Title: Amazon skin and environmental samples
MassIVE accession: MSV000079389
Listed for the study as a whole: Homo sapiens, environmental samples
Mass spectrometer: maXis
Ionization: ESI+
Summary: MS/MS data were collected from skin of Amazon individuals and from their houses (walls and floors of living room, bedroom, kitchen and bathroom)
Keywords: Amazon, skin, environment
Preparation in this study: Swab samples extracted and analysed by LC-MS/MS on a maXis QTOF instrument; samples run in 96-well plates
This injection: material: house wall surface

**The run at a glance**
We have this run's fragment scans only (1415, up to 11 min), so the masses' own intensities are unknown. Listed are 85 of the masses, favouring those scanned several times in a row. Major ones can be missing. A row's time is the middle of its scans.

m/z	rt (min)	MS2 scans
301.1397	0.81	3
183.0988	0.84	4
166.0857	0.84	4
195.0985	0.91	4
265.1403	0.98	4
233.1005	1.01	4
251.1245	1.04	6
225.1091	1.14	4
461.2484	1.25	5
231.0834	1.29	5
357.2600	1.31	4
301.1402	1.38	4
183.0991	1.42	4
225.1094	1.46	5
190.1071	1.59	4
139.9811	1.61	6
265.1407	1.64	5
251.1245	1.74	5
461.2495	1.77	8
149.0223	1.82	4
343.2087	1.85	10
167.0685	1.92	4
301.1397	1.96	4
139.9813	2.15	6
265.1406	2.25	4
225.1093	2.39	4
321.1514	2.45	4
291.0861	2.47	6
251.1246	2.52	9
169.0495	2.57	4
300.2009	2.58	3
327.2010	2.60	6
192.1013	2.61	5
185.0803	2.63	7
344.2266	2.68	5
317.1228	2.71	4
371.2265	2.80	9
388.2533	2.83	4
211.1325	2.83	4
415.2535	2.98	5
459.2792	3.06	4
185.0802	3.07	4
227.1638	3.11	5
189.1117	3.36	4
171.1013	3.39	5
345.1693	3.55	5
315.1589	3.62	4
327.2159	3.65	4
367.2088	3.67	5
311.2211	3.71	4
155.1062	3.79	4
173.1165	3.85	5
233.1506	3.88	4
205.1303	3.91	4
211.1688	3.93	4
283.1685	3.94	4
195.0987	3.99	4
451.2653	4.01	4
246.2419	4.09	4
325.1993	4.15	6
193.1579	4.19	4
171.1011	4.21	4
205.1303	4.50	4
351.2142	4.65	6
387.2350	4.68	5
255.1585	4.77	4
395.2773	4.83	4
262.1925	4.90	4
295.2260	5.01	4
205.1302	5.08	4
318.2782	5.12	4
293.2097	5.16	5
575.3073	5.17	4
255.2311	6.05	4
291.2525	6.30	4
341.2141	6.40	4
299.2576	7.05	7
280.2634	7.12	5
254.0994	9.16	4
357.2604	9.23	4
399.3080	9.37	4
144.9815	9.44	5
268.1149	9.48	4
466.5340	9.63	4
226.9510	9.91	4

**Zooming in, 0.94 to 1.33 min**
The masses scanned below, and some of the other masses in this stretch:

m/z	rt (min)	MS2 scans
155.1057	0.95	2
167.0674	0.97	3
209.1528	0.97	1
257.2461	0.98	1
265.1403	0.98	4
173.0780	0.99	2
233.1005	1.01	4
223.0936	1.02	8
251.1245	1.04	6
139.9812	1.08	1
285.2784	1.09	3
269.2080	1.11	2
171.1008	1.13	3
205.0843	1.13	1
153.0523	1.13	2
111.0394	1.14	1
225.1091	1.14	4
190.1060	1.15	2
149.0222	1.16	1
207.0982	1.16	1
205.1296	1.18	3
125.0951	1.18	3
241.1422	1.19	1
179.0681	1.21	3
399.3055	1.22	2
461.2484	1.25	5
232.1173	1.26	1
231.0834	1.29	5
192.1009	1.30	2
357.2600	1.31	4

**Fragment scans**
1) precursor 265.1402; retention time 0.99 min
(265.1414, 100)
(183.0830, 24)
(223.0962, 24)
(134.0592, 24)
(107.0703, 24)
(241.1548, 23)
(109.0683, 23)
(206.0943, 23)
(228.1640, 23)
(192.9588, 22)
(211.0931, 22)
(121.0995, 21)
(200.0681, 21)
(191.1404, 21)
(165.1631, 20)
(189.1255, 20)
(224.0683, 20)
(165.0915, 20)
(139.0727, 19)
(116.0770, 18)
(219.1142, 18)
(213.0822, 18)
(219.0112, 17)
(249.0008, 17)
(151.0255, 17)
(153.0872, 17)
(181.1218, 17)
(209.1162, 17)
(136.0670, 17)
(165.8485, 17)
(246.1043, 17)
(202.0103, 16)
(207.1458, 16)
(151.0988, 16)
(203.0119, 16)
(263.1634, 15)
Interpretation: Mass differences fit C2H2O3 to 191.1404. By mass alone: 165.1631 C12H21+, 107.0703 C4H11O3+.

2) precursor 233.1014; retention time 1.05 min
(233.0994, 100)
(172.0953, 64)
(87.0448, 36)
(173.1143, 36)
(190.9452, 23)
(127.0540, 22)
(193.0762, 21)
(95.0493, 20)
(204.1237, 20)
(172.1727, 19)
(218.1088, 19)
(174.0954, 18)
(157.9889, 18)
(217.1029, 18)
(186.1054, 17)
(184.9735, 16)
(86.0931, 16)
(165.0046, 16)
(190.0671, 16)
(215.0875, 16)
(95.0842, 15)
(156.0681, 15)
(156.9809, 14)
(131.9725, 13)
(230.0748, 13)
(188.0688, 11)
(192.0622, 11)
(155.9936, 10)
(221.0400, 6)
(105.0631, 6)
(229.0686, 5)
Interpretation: By mass alone: 87.0448 C4H7O2+.

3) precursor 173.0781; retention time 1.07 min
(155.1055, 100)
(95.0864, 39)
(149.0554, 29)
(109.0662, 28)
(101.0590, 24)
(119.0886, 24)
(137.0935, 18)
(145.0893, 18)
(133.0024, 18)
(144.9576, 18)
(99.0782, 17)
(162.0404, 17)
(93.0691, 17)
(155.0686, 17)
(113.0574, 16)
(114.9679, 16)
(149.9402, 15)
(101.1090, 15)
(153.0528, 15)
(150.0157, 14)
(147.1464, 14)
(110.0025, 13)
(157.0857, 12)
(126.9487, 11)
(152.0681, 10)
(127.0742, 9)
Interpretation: Mass differences fit C2H4O2 to 113.0574, C2H2O3 to 99.0782. By mass alone: 93.0691 C7H9+.

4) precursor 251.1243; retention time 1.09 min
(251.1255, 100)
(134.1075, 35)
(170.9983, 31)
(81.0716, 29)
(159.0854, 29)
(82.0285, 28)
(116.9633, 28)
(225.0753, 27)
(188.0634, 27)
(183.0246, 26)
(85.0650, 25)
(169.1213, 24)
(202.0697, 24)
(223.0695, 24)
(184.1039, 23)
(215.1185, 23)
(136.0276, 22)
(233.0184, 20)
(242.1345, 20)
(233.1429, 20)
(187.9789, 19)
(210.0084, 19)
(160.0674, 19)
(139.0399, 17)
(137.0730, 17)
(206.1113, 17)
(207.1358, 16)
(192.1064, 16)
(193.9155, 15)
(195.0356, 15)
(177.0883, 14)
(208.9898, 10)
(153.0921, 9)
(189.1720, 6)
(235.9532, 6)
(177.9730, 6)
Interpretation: Best ion formula, uncertain: C12H20NaO4+. This scan alone may not settle the call. Much of the strong signal is not assigned to this ion.

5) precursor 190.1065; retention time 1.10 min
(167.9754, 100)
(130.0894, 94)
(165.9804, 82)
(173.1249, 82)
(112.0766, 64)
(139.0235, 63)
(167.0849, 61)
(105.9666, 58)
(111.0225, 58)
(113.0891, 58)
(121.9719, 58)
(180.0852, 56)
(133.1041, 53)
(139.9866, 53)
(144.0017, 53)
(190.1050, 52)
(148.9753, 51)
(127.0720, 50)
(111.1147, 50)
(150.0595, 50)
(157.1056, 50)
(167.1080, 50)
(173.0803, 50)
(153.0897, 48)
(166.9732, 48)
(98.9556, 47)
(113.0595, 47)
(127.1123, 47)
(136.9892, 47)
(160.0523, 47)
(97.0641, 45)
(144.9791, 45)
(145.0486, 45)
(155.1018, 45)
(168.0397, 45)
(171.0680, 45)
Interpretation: Best ion formula, uncertain: C8H16NO4+. This scan alone may not settle the call. Much of the strong signal is not assigned to this ion.

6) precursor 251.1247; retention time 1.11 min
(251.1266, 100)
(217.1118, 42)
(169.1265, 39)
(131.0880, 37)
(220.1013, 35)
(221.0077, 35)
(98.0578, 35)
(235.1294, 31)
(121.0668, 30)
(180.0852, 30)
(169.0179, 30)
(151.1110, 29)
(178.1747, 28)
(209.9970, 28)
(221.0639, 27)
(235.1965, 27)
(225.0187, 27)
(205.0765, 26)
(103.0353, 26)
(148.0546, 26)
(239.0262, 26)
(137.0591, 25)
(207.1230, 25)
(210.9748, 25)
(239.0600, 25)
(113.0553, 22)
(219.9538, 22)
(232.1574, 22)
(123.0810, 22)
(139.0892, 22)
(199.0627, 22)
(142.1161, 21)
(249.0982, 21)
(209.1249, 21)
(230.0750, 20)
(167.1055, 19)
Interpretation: Best ion formula, uncertain: C12H20NaO4+. This scan alone may not settle the call. Much of the strong signal is not assigned to this ion.

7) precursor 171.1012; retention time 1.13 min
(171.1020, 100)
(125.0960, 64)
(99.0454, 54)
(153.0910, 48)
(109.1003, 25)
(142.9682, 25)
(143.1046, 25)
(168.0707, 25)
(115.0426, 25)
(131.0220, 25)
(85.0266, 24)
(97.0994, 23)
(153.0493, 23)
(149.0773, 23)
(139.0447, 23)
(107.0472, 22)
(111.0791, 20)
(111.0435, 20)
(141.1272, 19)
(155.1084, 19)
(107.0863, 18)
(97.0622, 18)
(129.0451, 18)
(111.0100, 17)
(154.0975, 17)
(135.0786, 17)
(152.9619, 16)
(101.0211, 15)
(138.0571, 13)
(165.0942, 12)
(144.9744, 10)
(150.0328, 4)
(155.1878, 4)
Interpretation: Ion formula C9H15O3+; adduct and structure open.

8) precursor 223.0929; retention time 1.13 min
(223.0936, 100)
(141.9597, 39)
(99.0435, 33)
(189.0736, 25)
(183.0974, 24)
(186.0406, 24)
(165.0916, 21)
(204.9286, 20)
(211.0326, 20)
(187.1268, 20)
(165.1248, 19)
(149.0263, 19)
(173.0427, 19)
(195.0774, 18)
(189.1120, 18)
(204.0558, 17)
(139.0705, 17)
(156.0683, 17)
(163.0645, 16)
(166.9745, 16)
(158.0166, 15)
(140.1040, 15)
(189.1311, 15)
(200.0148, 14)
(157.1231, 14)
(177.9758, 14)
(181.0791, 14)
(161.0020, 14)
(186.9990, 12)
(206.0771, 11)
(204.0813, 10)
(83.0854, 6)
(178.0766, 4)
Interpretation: Best ion formula, uncertain: C10H16NaO4+. This scan alone may not settle the call. Much of the strong signal is not assigned to this ion.

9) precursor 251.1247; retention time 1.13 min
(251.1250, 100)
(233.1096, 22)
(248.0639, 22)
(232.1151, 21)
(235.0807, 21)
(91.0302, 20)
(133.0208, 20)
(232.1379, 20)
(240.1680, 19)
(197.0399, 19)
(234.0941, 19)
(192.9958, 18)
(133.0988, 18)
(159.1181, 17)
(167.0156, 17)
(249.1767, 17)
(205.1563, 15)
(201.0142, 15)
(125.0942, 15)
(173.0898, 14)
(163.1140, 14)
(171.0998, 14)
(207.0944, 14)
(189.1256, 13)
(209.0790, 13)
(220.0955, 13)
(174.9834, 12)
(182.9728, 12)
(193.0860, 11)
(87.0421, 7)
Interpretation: Best ion formula, uncertain: C12H20NaO4+. This scan alone may not settle the call. Much of the strong signal is not assigned to this ion.

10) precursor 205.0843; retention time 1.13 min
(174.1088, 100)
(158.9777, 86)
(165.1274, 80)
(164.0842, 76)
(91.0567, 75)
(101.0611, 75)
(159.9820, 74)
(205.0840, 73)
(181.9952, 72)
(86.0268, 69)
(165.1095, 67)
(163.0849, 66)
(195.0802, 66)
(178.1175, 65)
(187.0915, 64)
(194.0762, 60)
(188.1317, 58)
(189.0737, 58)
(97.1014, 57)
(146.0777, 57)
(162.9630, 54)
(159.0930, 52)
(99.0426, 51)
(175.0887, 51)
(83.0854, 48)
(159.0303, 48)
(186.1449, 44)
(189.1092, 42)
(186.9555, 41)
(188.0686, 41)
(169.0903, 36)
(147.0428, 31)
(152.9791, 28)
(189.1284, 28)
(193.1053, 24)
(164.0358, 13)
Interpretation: By mass alone: 97.1014 C7H13+, 83.0854 C6H11+.

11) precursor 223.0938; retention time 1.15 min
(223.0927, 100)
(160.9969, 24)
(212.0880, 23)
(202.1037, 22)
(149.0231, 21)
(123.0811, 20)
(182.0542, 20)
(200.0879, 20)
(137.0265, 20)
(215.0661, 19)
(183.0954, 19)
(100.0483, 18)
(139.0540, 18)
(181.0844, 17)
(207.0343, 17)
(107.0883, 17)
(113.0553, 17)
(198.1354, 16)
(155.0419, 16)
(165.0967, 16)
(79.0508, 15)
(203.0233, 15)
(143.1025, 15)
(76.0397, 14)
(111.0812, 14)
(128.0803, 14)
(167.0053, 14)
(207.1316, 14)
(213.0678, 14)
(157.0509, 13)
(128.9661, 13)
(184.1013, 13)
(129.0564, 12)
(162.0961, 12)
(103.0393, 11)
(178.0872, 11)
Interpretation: Best ion formula, uncertain: C10H16NaO4+. This scan alone may not settle the call. Much of the strong signal is not assigned to this ion.

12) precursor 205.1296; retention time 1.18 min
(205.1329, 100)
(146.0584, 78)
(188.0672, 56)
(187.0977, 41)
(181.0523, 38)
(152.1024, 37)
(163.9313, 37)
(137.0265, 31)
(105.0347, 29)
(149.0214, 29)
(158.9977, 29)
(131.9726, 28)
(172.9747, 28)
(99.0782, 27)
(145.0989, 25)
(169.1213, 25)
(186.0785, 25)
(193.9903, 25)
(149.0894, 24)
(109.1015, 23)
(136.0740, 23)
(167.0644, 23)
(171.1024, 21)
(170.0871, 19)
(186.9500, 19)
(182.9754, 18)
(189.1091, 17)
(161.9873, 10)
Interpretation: By mass alone: 109.1015 C8H13+.

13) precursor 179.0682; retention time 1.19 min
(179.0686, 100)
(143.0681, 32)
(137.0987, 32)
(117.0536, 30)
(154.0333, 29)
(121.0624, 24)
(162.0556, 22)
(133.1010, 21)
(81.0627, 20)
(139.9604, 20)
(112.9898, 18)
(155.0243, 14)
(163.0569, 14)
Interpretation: Best ion formula, uncertain: C8H12NaO3+. This ion alone may not settle the call.

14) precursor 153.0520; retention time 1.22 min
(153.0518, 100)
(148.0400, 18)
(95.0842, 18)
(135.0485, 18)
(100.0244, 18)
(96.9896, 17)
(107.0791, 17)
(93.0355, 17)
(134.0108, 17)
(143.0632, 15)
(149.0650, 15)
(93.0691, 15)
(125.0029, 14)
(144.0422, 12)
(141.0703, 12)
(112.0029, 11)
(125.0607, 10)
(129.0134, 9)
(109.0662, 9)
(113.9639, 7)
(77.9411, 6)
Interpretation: Best ion formula, uncertain: C6H10NaO3+. This scan alone may not settle the call. Much of the strong signal is not assigned to this ion.

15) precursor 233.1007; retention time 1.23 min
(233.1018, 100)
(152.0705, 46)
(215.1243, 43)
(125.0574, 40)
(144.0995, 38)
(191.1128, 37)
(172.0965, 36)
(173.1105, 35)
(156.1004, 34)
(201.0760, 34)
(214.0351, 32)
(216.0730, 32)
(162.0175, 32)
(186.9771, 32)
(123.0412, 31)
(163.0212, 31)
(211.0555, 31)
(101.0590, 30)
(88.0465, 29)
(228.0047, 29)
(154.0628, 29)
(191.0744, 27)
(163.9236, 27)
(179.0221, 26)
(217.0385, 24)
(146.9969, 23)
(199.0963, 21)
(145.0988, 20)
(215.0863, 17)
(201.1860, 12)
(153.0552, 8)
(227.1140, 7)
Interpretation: Mass differences fit NH3 to 216.0730, C5H8O4 to 101.0590.

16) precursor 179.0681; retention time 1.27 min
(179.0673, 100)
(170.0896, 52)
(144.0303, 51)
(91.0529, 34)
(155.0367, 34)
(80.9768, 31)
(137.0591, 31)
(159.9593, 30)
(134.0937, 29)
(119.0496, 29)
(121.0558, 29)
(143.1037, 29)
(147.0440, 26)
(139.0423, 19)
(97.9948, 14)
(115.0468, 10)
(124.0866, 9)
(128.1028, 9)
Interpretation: Best ion formula, uncertain: C8H12NaO3+. This ion alone may not settle the call.

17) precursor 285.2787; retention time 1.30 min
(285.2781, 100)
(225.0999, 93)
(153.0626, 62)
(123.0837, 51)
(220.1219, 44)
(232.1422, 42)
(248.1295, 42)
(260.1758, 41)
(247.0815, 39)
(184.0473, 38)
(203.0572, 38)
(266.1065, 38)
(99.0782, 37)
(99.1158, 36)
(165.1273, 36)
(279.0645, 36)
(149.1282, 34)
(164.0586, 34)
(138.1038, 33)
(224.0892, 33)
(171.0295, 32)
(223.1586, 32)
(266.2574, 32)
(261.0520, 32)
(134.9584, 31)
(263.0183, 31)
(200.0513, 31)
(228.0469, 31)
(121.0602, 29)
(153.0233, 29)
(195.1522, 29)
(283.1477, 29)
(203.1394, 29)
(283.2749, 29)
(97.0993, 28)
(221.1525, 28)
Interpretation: Best ion formula, uncertain: C18H37O2+. Much of the strong signal is not assigned to this ion.

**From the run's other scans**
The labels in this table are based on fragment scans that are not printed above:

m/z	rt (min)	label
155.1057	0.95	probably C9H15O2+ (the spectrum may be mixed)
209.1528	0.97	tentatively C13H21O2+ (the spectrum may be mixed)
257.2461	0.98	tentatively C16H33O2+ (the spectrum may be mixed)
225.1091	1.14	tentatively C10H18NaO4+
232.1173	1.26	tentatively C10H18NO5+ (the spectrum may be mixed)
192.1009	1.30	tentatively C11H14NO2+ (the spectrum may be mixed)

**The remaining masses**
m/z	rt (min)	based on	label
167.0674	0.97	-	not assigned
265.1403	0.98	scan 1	not assigned
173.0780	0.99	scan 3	not assigned
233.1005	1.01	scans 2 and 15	not assigned
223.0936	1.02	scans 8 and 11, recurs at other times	tentatively C10H16NaO4+ (the spectrum may be mixed) (perhaps background, or a peak's tail)
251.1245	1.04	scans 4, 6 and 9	tentatively C12H20NaO4+ (the spectrum may be mixed)
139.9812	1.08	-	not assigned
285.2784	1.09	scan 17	tentatively C18H37O2+ (the spectrum may be mixed)
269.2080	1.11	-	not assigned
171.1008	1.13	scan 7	probably C9H15O3+
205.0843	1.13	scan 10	not assigned
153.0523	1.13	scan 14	tentatively C6H10NaO3+ (the spectrum may be mixed)
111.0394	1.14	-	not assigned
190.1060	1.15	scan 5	tentatively C8H16NO4+ (the spectrum may be mixed)
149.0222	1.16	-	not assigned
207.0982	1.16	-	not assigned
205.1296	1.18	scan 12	not assigned
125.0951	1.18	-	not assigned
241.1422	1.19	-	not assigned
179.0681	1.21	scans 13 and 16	tentatively C8H12NaO3+
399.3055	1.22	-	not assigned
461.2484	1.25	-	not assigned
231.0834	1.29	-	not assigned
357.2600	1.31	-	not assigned